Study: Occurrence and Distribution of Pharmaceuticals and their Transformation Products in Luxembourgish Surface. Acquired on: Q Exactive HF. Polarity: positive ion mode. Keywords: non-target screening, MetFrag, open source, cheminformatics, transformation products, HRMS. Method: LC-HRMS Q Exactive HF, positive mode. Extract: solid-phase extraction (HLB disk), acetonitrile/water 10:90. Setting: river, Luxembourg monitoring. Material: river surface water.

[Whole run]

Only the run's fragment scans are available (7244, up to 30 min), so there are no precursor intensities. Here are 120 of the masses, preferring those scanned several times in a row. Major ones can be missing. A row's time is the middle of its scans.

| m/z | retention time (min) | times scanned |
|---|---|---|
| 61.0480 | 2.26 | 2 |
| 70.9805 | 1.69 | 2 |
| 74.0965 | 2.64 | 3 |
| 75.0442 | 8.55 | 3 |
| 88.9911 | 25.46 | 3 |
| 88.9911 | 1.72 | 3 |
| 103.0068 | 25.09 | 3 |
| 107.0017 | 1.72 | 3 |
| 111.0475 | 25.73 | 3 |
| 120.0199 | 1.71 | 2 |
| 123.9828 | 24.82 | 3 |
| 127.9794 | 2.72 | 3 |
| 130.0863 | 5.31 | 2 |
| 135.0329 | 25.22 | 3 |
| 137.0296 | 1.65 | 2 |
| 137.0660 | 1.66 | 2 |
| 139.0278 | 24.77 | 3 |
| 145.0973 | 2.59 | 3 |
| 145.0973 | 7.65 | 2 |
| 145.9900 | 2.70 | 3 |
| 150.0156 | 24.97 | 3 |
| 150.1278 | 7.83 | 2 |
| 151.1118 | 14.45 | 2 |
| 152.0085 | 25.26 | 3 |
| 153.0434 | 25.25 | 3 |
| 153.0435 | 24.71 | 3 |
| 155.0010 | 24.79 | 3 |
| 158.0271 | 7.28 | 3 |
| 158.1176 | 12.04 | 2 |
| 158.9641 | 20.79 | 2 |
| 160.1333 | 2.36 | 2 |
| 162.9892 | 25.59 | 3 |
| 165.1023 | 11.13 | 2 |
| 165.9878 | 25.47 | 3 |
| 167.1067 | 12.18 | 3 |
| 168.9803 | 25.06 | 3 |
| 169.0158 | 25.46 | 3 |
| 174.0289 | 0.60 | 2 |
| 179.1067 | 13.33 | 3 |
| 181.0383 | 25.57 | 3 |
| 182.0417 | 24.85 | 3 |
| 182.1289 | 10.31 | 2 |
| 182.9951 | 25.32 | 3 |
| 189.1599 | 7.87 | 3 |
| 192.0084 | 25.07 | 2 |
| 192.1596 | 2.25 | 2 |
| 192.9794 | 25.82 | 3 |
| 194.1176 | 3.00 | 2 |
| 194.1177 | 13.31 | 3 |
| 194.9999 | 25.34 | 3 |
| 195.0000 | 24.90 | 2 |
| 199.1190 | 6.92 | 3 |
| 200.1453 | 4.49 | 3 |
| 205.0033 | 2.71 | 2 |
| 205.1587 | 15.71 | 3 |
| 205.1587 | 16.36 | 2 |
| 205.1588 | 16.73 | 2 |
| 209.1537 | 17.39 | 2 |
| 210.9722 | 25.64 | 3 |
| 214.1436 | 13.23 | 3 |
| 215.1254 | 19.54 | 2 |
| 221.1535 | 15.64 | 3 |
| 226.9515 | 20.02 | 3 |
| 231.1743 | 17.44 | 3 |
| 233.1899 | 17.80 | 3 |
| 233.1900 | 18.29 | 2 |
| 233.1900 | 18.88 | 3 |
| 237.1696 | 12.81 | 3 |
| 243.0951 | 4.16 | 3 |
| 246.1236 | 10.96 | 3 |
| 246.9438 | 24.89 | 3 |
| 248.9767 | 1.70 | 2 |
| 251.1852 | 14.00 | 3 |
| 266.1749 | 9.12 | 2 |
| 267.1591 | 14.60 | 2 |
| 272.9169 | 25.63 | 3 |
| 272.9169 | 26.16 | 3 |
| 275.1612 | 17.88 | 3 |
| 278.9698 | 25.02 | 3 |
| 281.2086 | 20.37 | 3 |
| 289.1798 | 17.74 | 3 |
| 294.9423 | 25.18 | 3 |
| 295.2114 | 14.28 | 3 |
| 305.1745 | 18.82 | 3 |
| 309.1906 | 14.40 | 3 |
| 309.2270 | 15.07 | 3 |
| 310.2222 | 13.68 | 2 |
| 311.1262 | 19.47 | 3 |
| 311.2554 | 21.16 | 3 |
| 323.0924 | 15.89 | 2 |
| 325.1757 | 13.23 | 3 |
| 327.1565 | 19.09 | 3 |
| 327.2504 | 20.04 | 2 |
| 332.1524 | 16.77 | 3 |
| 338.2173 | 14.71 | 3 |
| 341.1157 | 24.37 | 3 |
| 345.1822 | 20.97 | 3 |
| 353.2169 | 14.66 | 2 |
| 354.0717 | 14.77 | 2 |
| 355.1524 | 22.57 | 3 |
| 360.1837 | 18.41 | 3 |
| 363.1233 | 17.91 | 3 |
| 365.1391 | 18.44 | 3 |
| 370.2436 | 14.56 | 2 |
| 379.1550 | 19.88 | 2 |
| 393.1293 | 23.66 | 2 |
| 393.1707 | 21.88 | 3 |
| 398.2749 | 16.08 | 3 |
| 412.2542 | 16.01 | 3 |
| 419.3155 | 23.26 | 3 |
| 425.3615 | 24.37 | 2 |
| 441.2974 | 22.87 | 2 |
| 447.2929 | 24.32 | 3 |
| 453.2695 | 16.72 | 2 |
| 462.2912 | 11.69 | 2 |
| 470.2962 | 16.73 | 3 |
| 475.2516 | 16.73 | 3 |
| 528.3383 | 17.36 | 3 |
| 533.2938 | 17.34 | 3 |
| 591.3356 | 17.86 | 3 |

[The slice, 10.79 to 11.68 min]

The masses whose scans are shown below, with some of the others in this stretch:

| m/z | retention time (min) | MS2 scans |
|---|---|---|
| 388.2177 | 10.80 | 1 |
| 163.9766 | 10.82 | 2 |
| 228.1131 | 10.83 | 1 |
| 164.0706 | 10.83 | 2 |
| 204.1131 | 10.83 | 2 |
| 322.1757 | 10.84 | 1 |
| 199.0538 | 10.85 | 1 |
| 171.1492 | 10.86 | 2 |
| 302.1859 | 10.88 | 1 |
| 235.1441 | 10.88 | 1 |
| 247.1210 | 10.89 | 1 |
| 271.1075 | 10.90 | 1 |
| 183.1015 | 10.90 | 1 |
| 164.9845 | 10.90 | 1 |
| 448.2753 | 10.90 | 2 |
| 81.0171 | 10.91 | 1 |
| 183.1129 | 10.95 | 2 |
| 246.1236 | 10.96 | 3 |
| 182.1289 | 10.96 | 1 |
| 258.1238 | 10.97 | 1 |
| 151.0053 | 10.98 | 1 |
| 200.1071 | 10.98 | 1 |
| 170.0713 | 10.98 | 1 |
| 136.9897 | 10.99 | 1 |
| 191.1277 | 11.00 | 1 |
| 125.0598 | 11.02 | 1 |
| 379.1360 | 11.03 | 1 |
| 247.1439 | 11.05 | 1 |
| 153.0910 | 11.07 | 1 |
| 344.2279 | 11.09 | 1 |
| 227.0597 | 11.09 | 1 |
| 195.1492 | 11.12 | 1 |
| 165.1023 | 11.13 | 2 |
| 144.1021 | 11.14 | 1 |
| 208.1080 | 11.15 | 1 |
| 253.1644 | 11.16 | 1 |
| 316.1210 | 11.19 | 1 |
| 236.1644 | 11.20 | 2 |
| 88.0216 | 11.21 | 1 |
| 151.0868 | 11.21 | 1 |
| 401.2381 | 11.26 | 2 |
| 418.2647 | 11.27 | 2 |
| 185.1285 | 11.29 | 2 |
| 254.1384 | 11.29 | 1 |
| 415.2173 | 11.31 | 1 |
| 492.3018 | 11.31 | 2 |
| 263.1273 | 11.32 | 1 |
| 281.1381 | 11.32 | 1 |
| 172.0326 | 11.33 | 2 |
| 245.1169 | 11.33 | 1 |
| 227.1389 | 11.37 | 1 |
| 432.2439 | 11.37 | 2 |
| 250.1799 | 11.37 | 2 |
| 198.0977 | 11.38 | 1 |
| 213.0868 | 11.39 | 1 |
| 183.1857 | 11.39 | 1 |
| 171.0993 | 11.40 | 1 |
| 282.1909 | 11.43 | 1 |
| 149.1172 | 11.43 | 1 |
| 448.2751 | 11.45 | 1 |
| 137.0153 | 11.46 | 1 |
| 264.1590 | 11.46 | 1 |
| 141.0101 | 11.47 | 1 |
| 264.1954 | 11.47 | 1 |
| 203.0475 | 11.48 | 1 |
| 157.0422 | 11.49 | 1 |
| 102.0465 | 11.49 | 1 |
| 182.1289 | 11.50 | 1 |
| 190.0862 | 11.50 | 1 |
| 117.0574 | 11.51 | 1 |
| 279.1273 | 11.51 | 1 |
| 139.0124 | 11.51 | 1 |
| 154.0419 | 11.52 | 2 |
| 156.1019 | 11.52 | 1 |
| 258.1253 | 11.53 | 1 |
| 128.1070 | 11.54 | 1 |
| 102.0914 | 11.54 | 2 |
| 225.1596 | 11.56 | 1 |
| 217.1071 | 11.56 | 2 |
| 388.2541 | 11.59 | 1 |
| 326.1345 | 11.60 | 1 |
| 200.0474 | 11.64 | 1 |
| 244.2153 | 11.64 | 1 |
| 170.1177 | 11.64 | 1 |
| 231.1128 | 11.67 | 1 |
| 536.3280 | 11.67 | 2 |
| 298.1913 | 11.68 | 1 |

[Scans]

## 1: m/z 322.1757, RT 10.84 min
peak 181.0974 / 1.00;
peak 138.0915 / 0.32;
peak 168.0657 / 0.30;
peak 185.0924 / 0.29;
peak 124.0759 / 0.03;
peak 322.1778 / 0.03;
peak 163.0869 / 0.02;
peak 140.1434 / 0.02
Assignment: Ranked ion formulas (unconfirmed): C16H24N3O4+, score 0.88. The first would be C16H23N3O4 as [M+H]+. If C16H24N3O4+: fragments: 185.0924 C8H13N2O3+, 181.0974 C9H13N2O2+, 168.0657 C8H10NO3+, 138.0915 C8H12NO+.

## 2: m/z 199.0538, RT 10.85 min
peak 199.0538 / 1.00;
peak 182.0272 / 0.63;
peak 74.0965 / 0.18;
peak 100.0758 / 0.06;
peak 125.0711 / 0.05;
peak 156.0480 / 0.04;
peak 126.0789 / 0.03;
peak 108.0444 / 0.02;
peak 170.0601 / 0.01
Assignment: Best formula C8H10N2O2S as [M+H]+; not identified further.
Assigned peaks: 100.0758 = C5H10NO+ loss of C3HNOS | 125.0711 = C6H9N2O+ loss of C2H2OS | 156.0480 = C7H10NOS+ loss of HNCO | 182.0272 = C8H8NO2S+ loss of NH3 | 199.0538 = precursor

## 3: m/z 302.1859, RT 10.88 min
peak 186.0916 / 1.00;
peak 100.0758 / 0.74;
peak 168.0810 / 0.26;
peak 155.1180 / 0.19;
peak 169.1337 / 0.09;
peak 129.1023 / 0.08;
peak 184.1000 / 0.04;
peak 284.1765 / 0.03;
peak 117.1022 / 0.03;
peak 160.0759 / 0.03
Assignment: C17H24N3O2+; most likely C17H23N3O2 as [M+H]+. No structure assigned.
Assigned peaks: 100.0758 = C5H10NO+ | 129.1023 = C6H13N2O+ | 155.1180 = C8H15N2O+ | 168.0810 = C12H10N+ | 169.1337 = C9H17N2O+ | 186.0916 = C12H12NO+

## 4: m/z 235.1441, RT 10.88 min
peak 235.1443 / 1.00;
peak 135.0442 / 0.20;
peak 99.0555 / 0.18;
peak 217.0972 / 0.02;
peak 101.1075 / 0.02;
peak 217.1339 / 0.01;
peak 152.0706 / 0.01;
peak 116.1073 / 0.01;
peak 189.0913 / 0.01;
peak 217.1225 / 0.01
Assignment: C13H19N2O2+; most likely C13H18N2O2 as [M+H]+. No structure assigned.
Assigned peaks: 99.0555 = C4H7N2O+ | 101.1075 = C5H13N2+ | 116.1073 = C6H14NO+ | 135.0442 = C8H7O2+ | 152.0706 = C8H10NO2+ loss of C5H9N | 189.0913 = C12H13O2+ loss of CH6N2 | 217.1339 = C13H17N2O+ loss of H2O | 235.1443 = precursor

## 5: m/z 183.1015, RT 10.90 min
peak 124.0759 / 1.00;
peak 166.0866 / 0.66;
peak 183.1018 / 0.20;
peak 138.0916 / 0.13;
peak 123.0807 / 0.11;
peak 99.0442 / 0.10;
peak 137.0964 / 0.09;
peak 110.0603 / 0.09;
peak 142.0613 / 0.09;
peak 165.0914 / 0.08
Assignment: Ion formula C10H15O3+; adduct and structure open. This scan alone may not settle the call.

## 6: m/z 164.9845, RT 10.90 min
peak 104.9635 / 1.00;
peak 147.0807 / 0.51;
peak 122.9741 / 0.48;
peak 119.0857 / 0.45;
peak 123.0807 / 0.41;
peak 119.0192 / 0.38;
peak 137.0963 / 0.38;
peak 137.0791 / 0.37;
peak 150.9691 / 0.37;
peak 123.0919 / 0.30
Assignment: Probably not a sample metabolite as such: iron adduct ion, FeC3H9O4+. This scan alone may not settle the call.

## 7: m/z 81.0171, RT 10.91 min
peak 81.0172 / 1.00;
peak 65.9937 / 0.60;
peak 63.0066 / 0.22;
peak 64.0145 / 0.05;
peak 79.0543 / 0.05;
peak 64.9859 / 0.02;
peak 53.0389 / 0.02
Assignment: Neutral losses: H2O to 63.0066.

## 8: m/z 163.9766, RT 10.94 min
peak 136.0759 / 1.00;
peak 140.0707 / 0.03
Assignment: Reads as inorganic or metal-containing ion. This scan alone may not settle the call.

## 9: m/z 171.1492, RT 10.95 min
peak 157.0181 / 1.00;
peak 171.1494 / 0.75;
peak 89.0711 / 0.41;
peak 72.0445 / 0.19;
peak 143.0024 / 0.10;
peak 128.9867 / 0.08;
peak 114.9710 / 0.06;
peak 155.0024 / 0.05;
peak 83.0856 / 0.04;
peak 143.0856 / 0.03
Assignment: Tentative composition C9H19N2O+.

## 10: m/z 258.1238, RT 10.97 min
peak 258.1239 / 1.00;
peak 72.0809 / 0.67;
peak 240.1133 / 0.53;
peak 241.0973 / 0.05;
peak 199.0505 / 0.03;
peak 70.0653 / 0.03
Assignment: C14H16N3O2+; most likely C14H15N3O2 as [M+H]+. No structure assigned.
Assigned peaks: 70.0653 = C4H8N+ | 72.0809 = C4H10N+ | 199.0505 = C11H7N2O2+ loss of C3H9N | 240.1133 = C14H14N3O+ loss of H2O | 241.0973 = C14H13N2O2+ loss of NH3 | 258.1239 = precursor

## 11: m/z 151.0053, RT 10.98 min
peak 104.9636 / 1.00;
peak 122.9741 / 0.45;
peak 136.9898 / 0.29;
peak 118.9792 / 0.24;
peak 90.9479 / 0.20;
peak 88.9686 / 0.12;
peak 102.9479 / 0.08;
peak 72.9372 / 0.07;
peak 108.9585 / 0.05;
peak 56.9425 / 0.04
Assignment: Reads as inorganic or metal-containing ion.

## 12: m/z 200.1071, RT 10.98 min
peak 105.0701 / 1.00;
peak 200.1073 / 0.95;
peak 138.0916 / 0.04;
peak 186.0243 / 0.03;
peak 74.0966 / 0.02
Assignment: Ion formula C13H14NO+; adduct and structure open.
Assigned peaks: 105.0701 = C8H9+ loss of C5H5NO | 200.1073 = precursor

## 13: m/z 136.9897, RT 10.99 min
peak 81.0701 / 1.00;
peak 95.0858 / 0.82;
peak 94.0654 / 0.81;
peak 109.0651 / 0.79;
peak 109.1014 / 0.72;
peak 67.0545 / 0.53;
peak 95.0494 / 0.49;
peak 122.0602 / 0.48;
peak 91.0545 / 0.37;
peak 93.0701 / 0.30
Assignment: Not annotated.

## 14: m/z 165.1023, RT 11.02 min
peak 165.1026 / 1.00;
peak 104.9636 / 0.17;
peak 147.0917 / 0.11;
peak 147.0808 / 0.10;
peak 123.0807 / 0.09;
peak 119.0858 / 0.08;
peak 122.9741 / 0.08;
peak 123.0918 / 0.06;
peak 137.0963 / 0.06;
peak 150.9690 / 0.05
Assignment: C9H13N2O+; most likely C9H12N2O as [M+H]+. No structure assigned.

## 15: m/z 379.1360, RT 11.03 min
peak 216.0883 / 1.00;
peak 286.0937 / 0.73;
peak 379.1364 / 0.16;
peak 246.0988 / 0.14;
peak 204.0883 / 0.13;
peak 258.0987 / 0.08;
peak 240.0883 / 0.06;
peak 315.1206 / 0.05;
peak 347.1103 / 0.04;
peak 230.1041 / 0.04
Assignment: C15H19N6O6+; most likely C15H18N6O6 as [M+H]+. No structure assigned.
Possible structures for C15H18N6O6 [M+H]+ (probability): COC(=O)NC(C(=O)O)C(O)Cc1c(C)nc2n(C)c3nc[nH]c3c(=O)n12 (in silico): 0.22 | not listed: 0.78
Assigned peaks: 204.0883 = C9H10N5O+ | 216.0883 = C10H10N5O+ | 230.1041 = C11H12N5O+ | 240.0883 = C12H10N5O+ | 246.0988 = C11H12N5O2+ | 286.0937 = C13H12N5O3+ loss of C2H7NO3 | 315.1206 = C14H15N6O3+ loss of CH2O2 + H2O | 347.1103 = C14H15N6O5+ loss of CH4O | 379.1364 = precursor

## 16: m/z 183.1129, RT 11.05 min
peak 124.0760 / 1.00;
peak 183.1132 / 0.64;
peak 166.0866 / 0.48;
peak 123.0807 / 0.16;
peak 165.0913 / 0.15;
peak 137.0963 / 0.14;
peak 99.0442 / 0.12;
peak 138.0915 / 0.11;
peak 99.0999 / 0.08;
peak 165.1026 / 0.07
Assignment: C9H15N2O2+; most likely C9H14N2O2 as [M+H]+. No structure assigned.
Assigned peaks: 99.0442 = C5H7O2+ loss of C4H8N2 | 123.0807 = C8H11O+ loss of CH4N2O | 124.0760 = C7H10NO+ loss of C2H5NO | 138.0915 = C8H12NO+ loss of CH3NO | 165.1026 = C9H13N2O+ loss of H2O | 166.0866 = C9H12NO2+ loss of NH3 | 183.1132 = precursor

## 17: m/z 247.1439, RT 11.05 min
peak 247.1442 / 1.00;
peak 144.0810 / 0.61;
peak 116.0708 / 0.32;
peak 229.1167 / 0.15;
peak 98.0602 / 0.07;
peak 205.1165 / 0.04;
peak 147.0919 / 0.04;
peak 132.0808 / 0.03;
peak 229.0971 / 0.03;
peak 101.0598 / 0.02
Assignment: Ion formula C14H19N2O2+; adduct and structure open. Likely class: Indoles and derivatives.
Assigned peaks: 98.0602 = C5H8NO+ | 116.0708 = C5H10NO2+ | 132.0808 = C9H10N+ | 144.0810 = C10H10N+ | 147.0919 = C9H11N2+ | 247.1442 = precursor

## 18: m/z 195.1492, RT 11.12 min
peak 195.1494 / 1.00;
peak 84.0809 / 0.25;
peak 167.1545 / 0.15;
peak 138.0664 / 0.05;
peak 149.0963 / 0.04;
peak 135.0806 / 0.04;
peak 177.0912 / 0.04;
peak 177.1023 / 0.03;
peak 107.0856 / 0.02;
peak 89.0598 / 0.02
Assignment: Tentative composition C11H19N2O+.
Assigned peaks: 84.0809 = C5H10N+ | 107.0856 = C8H11+ loss of C3H8N2O | 135.0806 = C9H11O+ loss of C2H8N2 | 149.0963 = C10H13O+ loss of CH6N2 | 167.1545 = C10H19N2+ loss of CO | 195.1494 = precursor

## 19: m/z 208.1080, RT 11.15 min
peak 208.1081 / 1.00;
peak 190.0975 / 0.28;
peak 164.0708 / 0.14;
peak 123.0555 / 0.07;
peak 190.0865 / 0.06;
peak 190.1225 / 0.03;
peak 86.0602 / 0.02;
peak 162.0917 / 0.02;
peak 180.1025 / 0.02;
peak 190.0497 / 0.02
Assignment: C10H14N3O2+; most likely C10H13N3O2 as [M+H]+. No structure assigned.
Assigned peaks: 86.0602 = C4H8NO+ | 123.0555 = C6H7N2O+ loss of C4H7NO | 164.0708 = C9H10NO2+ loss of CH4N2 | 190.0975 = C10H12N3O+ loss of H2O | 208.1081 = precursor

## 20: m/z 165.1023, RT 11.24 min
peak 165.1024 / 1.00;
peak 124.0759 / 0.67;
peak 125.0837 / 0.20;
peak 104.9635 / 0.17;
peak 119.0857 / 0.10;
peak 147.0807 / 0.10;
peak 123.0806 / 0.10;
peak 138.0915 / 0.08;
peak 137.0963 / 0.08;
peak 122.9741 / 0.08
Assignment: Ion formula C9H13N2O+; adduct and structure open.
Assigned peaks: 123.0806 = C8H11O+ loss of CH2N2 | 124.0759 = C7H10NO+ loss of C2H3N | 138.0915 = C8H12NO+ loss of HCN | 165.1024 = precursor

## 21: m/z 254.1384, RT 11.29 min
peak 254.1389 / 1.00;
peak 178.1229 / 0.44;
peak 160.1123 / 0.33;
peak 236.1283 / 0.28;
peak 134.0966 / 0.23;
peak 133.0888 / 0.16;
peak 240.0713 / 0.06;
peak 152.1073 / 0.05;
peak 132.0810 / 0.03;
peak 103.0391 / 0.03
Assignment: C13H20NO4+; most likely C13H19NO4 as [M+H]+. No structure assigned. Likely class: Benzene and substituted derivatives.
Possible structures for C13H19NO4 [M+H]+ (probability): Cc1cccc(N(CCO)CCOCC(=O)O)c1 (in silico): 0.12 | not listed: 0.88
Assigned peaks: 103.0391 = C4H7O3+ | 132.0810 = C9H10N+ | 133.0888 = C9H11N+• | 134.0966 = C9H12N+ | 152.1073 = C9H14NO+ | 160.1123 = C11H14N+ loss of C2H6O4 | 178.1229 = C11H16NO+ loss of C2H4O3 | 236.1283 = C13H18NO3+ loss of H2O | 254.1389 = precursor

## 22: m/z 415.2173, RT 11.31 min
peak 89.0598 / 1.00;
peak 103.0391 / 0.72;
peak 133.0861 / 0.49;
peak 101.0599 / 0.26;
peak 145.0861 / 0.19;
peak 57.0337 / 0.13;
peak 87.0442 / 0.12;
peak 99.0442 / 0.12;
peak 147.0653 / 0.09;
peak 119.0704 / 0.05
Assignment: C17H35O11+; most likely C17H34O11 as [M+H]+. No structure assigned. Likely class: Glycerolipids.
Assigned peaks: 57.0337 = C3H5O+ | 87.0442 = C4H7O2+ | 89.0598 = C4H9O2+ | 99.0442 = C5H7O2+ | 101.0599 = C5H9O2+ | 103.0391 = C4H7O3+ | 119.0704 = C5H11O3+ | 133.0861 = C6H13O3+ | 145.0861 = C7H13O3+ | 147.0653 = C6H11O4+

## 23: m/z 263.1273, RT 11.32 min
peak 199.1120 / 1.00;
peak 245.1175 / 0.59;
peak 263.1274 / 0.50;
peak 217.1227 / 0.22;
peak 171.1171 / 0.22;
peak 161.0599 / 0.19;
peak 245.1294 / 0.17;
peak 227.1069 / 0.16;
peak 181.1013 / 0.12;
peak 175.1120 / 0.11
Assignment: Ion formula C15H19O4+; adduct and structure open. Likely class: Prenol lipids.
Assigned peaks: 161.0599 = C10H9O2+ | 171.1171 = C13H15+ loss of C2H4O4 | 175.1120 = C12H15O+ loss of C3H4O3 | 181.1013 = C14H13+ | 199.1120 = C14H15O+ loss of CH2O2 + H2O | 217.1227 = C14H17O2+ loss of CH2O2 | 227.1069 = C15H15O2+ loss of 2 H2O | 245.1175 = C15H17O3+ loss of H2O | 263.1274 = precursor

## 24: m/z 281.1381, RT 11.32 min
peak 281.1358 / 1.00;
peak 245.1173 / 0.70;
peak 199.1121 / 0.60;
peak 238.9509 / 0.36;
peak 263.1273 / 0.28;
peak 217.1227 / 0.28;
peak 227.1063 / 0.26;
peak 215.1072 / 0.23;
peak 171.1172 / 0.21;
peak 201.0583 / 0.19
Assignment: Neutral losses: H2O to 263.1273, 2 H2O to 245.1173, 3 H2O to 227.1063, CH2O2 + H2O to 217.1227. By mass alone: 171.1172 C13H15+.

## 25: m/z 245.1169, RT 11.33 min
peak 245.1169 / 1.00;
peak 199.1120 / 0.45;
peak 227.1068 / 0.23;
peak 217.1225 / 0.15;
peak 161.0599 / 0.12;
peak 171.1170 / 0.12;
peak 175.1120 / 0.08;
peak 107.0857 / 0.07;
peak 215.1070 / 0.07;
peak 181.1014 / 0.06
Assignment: Ion formula C15H17O3+; adduct and structure open. Likely class: Prenol lipids.
Assigned peaks: 107.0857 = C8H11+ | 161.0599 = C10H9O2+ loss of C5H8O | 171.1170 = C13H15+ loss of C2H2O3 | 175.1120 = C12H15O+ loss of C3H2O2 | 181.1014 = C14H13+ loss of CH2O2 + H2O | 199.1120 = C14H15O+ loss of CH2O2 | 215.1070 = C14H15O2+ loss of CH2O | 217.1225 = C14H17O2+ loss of CO | 227.1068 = C15H15O2+ loss of H2O | 245.1169 = precursor

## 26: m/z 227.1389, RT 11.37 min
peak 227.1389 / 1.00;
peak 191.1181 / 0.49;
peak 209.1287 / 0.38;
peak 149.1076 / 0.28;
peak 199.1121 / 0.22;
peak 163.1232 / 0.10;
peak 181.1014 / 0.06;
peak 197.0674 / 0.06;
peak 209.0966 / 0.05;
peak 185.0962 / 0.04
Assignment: C11H19N2O3+; most likely C11H18N2O3 as [M+H]+. No structure assigned. Likely class: Diazines.
Possible structures for C11H18N2O3 [M+H]+ (probability): Cc1nc(C)c(CC(O)C(O)CO)nc1C (in silico): 0.12 | not listed: 0.88
Assigned peaks: 149.1076 = C9H13N2+ loss of C2H6O3 | 163.1232 = C10H15N2+ loss of CH2O2 + H2O | 191.1181 = C11H15N2O+ loss of 2 H2O | 209.1287 = C11H17N2O2+ loss of H2O | 227.1389 = precursor

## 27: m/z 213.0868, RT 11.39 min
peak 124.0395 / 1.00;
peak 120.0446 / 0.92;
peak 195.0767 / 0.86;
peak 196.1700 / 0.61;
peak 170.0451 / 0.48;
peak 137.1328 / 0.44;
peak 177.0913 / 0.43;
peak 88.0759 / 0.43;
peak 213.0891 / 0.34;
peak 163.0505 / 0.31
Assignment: C9H13N2O4+; most likely C9H12N2O4 as [M+H]+. No structure assigned.
Possible structures for C9H12N2O4 [M+H]+ (probability): CON=C(C(=O)NCCO)c1ccco1 (in silico): 0.16 | not listed: 0.84
Assigned peaks: 88.0759 = C4H10NO+ | 120.0446 = C7H6NO+ loss of C2H7NO3 | 124.0395 = C6H6NO2+ loss of C3H7NO2 | 163.0505 = C8H7N2O2+ | 170.0451 = C7H8NO4+ loss of C2H5N | 195.0767 = C9H11N2O3+ loss of H2O | 213.0891 = precursor

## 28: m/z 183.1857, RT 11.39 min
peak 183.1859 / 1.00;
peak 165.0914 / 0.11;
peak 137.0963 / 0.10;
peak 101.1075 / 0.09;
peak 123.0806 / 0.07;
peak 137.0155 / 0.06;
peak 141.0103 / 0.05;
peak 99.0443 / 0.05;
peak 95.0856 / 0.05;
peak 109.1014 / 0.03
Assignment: Tentative composition C11H23N2+.

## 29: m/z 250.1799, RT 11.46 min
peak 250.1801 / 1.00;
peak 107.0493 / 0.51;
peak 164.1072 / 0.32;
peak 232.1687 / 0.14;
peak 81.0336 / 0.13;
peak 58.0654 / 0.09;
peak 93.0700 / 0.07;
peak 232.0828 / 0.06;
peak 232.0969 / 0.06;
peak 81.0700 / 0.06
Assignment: C15H24NO2+; most likely C15H23NO2 as [M+H]+. No structure assigned.
Possible structures for C15H23NO2 [M+H]+ (probability): CC(=CCC1NC(c2ccoc2)CCC1C)CO: 0.30 | not listed: 0.70
Assigned peaks: 58.0654 = C3H8N+ | 81.0336 = C5H5O+ | 81.0700 = C6H9+ | 93.0700 = C7H9+ | 107.0493 = C7H7O+ | 164.1072 = C10H14NO+ loss of C5H10O | 250.1801 = precursor

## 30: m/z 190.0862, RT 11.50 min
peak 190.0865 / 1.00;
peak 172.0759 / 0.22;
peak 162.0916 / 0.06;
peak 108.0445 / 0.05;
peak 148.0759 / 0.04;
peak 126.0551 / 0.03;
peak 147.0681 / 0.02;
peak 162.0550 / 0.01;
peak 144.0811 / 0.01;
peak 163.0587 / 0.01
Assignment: Ion formula C11H12NO2+; adduct and structure open.
Possible structures for C11H11NO2 [M+H]+ (probability): Louisianin A, C=CCc1c[nH]c(=O)c2c1C(=O)CC2: 0.07 | 5-(5-hydroxy-2-pyridinyl)hexa-3,5-dien-2-one, C=C(C=CC(C)=O)c1ccc(O)cn1: 0.06 | N-(2-hydroxyphenyl)pent-4-ynamide, C#CCCC(=O)Nc1ccccc1O: 0.05 | 2-azatricyclo[7.3.0.03,7]dodeca-1,3(7)-diene-6,10-dione, O=C1CCC2=C1CC1C(=O)CCC1=N2: 0.05 | 1-(5-hydroxy-1H-indol-3-yl)propan-2-one, CC(=O)Cc1c[nH]c2ccc(O)cc12: 0.04 | not listed: 0.73
Assigned peaks: 108.0445 = C6H6NO+ loss of C5H6O | 126.0551 = C6H8NO2+ loss of C5H4 | 144.0811 = C10H10N+ loss of CH2O2 | 147.0681 = C9H9NO+• | 148.0759 = C9H10NO+ loss of C2H2O | 162.0550 = C9H8NO2+ loss of C2H4 | 162.0916 = C10H12NO+ loss of CO | 172.0759 = C11H10NO+ loss of H2O | 190.0865 = precursor

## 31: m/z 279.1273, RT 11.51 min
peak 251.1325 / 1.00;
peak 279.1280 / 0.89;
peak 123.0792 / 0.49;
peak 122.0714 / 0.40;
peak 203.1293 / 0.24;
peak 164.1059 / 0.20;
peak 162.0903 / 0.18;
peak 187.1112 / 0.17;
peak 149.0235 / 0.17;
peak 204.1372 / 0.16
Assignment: Ranked ion formulas (unconfirmed): C13H19N4OS+, score 0.38. Neutral losses: CO to 251.1325. By mass alone: 122.0714 C6H8N3+.

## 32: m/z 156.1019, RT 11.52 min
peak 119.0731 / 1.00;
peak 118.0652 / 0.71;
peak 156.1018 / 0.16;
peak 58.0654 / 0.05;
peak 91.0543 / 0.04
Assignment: C8H14NO2+; most likely C8H13NO2 as [M+H]+. No structure assigned.
Possible structures for C8H13NO2 [M+H]+ (probability): 3-methoxy-2-propan-2-yl-1,2-dihydropyrrol-5-one, COC1=CC(=O)NC1C(C)C: 0.08 | Retronecine, OCC1=CCN2CCC(O)C12: 0.03 | not listed: 0.89
Assigned peaks: 58.0654 = C3H8N+ loss of C5H6O2 | 91.0543 = C7H7+ | 119.0731 = C8H9N+• | 156.1018 = precursor

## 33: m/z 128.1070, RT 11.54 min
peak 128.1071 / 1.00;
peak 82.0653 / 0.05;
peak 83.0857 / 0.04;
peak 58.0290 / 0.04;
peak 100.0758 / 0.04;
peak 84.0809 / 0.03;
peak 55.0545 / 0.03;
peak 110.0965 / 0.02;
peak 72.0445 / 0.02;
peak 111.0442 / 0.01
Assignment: Ion formula C7H14NO+; adduct and structure open.
Assigned peaks: 55.0545 = C4H7+ loss of C3H7NO | 58.0290 = C2H4NO+ loss of C5H10 | 72.0445 = C3H6NO+ loss of C4H8 | 82.0653 = C5H8N+ loss of C2H6O | 83.0857 = C6H11+ loss of CH3NO | 84.0809 = C5H10N+ loss of C2H4O | 100.0758 = C5H10NO+ loss of C2H4 | 110.0965 = C7H12N+ loss of H2O | 128.1071 = precursor

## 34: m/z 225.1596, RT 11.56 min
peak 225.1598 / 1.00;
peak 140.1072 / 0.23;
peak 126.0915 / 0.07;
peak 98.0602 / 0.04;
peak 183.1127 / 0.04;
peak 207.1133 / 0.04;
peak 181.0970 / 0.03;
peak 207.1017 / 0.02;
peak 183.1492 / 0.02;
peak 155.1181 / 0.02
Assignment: Ion formula C12H21N2O2+; adduct and structure open. This scan alone may not settle the call.
Assigned peaks: 98.0602 = C5H8NO+ | 126.0915 = C7H12NO+ loss of C5H9NO | 140.1072 = C8H14NO+ loss of C4H7NO | 155.1181 = C8H15N2O+ loss of C4H6O | 181.0970 = C9H13N2O2+ loss of C3H8 | 183.1127 = C9H15N2O2+ loss of C3H6 | 183.1492 = C10H19N2O+ loss of C2H2O | 225.1598 = precursor

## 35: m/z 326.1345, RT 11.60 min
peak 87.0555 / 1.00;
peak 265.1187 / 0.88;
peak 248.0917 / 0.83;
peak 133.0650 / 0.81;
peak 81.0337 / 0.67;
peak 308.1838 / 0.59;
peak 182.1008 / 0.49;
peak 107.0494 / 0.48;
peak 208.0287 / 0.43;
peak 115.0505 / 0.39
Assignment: Ranked ion formulas (unconfirmed): C14H20N3O6+, score 0.24. By mass alone: 115.0505 C4H7N2O2+, 107.0494 C7H7O+, 87.0555 C3H7N2O+, 81.0337 C5H5O+.

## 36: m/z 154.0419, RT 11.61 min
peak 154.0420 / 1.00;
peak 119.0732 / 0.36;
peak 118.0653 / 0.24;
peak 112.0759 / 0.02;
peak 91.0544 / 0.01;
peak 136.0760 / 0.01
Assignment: Ion formula C8H9ClN+; adduct and structure open. Possibly formed in the source.
Assigned peaks: 91.0544 = C7H7+ loss of CH2ClN | 118.0653 = C8H8N+ loss of HCl | 119.0732 = C8H9N+• | 154.0420 = precursor

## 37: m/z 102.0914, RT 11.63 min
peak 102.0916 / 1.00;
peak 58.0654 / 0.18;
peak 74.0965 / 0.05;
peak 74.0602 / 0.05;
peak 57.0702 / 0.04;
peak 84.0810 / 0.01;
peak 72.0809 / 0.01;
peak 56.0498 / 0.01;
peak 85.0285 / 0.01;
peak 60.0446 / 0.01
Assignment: Ion formula C5H12NO+; adduct and structure open.
Assigned peaks: 56.0498 = C3H6N+ loss of C2H6O | 57.0702 = C4H9+ loss of CH3NO | 58.0654 = C3H8N+ loss of C2H4O | 72.0809 = C4H10N+ loss of CH2O | 74.0602 = C3H8NO+ loss of C2H4 | 74.0965 = C4H12N+ loss of CO | 84.0810 = C5H10N+ loss of H2O | 102.0916 = precursor

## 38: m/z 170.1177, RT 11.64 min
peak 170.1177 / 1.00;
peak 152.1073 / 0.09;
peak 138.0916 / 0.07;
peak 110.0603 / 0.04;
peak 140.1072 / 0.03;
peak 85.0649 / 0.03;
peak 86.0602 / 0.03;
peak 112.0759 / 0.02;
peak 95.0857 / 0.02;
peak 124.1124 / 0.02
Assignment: Ion formula C9H16NO2+; adduct and structure open. This ion alone may not settle the call.
Assigned peaks: 85.0649 = C5H9O+ loss of C4H7NO | 86.0602 = C4H8NO+ loss of C5H8O | 95.0857 = C7H11+ loss of C2H5NO2 | 110.0603 = C6H8NO+ loss of C3H8O | 112.0759 = C6H10NO+ loss of C3H6O | 124.1124 = C8H14N+ loss of CH2O2 | 138.0916 = C8H12NO+ loss of CH4O | 140.1072 = C8H14NO+ loss of CH2O | 152.1073 = C9H14NO+ loss of H2O | 170.1177 = precursor

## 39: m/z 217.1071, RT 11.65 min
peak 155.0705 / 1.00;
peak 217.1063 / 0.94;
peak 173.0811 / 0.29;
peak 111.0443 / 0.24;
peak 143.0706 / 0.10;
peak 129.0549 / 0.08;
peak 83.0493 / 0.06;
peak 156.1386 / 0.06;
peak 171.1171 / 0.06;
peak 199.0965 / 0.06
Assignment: Tentative composition C10H17O5+.
Assigned peaks: 83.0493 = C5H7O+ | 111.0443 = C6H7O2+ | 129.0549 = C6H9O3+ loss of C4H8O2 | 143.0706 = C7H11O3+ loss of C3H6O2 | 155.0705 = C8H11O3+ loss of C2H6O2 | 173.0811 = C8H13O4+ loss of C2H4O | 199.0965 = C10H15O4+ loss of H2O | 217.1063 = precursor

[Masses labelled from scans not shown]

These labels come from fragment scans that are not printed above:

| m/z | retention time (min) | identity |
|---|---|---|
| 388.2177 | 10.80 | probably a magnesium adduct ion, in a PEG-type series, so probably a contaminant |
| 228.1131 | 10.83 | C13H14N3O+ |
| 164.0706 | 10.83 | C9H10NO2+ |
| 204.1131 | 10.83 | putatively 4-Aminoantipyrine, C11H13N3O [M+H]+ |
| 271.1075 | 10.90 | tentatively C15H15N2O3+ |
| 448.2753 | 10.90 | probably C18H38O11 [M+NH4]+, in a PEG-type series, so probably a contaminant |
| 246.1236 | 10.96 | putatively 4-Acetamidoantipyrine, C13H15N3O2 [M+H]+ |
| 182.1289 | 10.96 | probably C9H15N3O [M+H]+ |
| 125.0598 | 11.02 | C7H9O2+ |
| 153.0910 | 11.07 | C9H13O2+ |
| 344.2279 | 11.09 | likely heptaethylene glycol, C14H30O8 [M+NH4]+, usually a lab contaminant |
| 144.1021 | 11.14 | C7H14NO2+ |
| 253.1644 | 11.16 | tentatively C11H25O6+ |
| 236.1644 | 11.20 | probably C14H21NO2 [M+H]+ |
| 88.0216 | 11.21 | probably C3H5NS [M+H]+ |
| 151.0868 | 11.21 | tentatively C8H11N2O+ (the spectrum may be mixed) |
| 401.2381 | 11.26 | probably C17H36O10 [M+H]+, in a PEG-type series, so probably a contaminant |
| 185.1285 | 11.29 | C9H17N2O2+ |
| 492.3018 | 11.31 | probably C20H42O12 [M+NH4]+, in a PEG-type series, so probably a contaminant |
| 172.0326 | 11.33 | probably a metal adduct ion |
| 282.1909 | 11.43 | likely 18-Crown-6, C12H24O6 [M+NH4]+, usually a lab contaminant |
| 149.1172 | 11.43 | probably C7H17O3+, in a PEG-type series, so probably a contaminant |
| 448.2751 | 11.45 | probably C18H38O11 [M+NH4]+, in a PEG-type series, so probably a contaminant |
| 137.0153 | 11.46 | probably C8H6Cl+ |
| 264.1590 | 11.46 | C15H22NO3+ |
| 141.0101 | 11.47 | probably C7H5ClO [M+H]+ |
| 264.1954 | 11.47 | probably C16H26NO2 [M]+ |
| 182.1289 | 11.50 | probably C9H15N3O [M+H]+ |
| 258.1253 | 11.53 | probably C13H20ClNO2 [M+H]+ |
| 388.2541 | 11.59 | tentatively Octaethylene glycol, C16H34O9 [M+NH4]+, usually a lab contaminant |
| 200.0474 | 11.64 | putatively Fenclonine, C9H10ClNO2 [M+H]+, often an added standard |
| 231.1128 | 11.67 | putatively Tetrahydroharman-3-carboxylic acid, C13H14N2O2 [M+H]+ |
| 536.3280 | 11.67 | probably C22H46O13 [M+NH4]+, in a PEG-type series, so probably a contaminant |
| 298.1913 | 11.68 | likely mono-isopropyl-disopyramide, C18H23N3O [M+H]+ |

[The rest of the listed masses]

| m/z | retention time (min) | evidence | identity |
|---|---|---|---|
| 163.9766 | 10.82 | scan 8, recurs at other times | probably an inorganic or metal-containing ion (perhaps background, or a peak's tail) |
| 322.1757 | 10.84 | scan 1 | unlabelled |
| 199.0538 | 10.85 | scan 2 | probably C8H10N2O2S [M+H]+ |
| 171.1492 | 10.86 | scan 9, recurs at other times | tentatively C9H19N2O+ (perhaps background, or a peak's tail) |
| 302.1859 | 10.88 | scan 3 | probably C17H23N3O2 [M+H]+ |
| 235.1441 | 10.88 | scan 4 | probably C13H18N2O2 [M+H]+ |
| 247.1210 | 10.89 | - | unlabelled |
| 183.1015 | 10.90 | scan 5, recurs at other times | probably C10H15O3+ (perhaps background, or a peak's tail) |
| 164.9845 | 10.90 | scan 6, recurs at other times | probably an iron adduct ion (perhaps background, or a peak's tail) |
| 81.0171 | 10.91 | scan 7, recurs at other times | unlabelled (perhaps background, or a peak's tail) |
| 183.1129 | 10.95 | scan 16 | probably C9H14N2O2 [M+H]+ |
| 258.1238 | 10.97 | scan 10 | probably C14H15N3O2 [M+H]+ |
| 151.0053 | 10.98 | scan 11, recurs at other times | probably an inorganic or metal-containing ion (perhaps background, or a peak's tail) |
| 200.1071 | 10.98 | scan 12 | C13H14NO+ |
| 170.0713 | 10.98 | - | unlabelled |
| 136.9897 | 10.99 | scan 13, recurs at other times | unlabelled (perhaps background, or a peak's tail) |
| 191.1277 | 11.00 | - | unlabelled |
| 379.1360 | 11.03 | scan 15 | probably C15H18N6O6 [M+H]+ |
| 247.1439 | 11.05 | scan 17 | C14H19N2O2+ |
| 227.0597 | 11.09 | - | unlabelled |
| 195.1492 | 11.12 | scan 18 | tentatively C11H19N2O+ |
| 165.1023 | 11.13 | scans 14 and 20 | probably C9H12N2O [M+H]+ |
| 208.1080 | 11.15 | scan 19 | probably C10H13N3O2 [M+H]+ |
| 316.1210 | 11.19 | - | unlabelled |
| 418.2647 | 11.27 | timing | probably [M+NH4]+ of the molecule that gives 401.2381 (C17H36O10), in a PEG-type series, so probably a contaminant |
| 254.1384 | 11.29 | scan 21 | probably C13H19NO4 [M+H]+ |
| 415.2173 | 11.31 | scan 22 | probably C17H34O11 [M+H]+ |
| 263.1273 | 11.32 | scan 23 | C15H19O4+ |
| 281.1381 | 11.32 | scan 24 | unlabelled |
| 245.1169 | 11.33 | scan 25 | C15H17O3+ |
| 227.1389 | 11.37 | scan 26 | probably C11H18N2O3 [M+H]+ |
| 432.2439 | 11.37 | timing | probably [M+NH4]+ of the molecule that gives 415.2173 (C17H34O11) |
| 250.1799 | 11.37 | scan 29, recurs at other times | probably C15H23NO2 [M+H]+ (perhaps background, or a peak's tail) |
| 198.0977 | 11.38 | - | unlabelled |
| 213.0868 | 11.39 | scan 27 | probably C9H12N2O4 [M+H]+ |
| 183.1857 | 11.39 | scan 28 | tentatively C11H23N2+ |
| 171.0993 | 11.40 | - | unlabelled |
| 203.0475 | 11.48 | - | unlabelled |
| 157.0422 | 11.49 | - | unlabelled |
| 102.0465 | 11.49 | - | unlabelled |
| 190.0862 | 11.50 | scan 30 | C11H12NO2+ |
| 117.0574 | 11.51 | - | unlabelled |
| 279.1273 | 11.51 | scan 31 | unlabelled |
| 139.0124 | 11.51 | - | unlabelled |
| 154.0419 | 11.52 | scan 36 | C8H9ClN+ |
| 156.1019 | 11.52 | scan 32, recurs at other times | probably C8H13NO2 [M+H]+ (perhaps background, or a peak's tail) |
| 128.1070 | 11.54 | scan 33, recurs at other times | C7H14NO+ (perhaps background, or a peak's tail) |
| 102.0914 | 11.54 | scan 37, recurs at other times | C5H12NO+ (perhaps background, or a peak's tail) |
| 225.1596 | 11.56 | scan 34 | probably C12H21N2O2+ |
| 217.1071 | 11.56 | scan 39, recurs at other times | tentatively C10H17O5+ (perhaps background, or a peak's tail) |
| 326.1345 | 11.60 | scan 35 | unlabelled |
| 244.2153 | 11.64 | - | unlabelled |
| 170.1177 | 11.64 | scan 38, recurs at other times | probably C9H16NO2+ (perhaps background, or a peak's tail) |

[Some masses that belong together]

- At 11.26 min, 2 masses probably come from one molecule, C17H36O10, in a PEG-type series, so probably a contaminant: 401.2381 [M+H]+ and 418.2647 [M+NH4]+.
- At 11.31 min, 2 masses probably come from one molecule, C17H34O11: 415.2173 [M+H]+ and 432.2439 [M+NH4]+.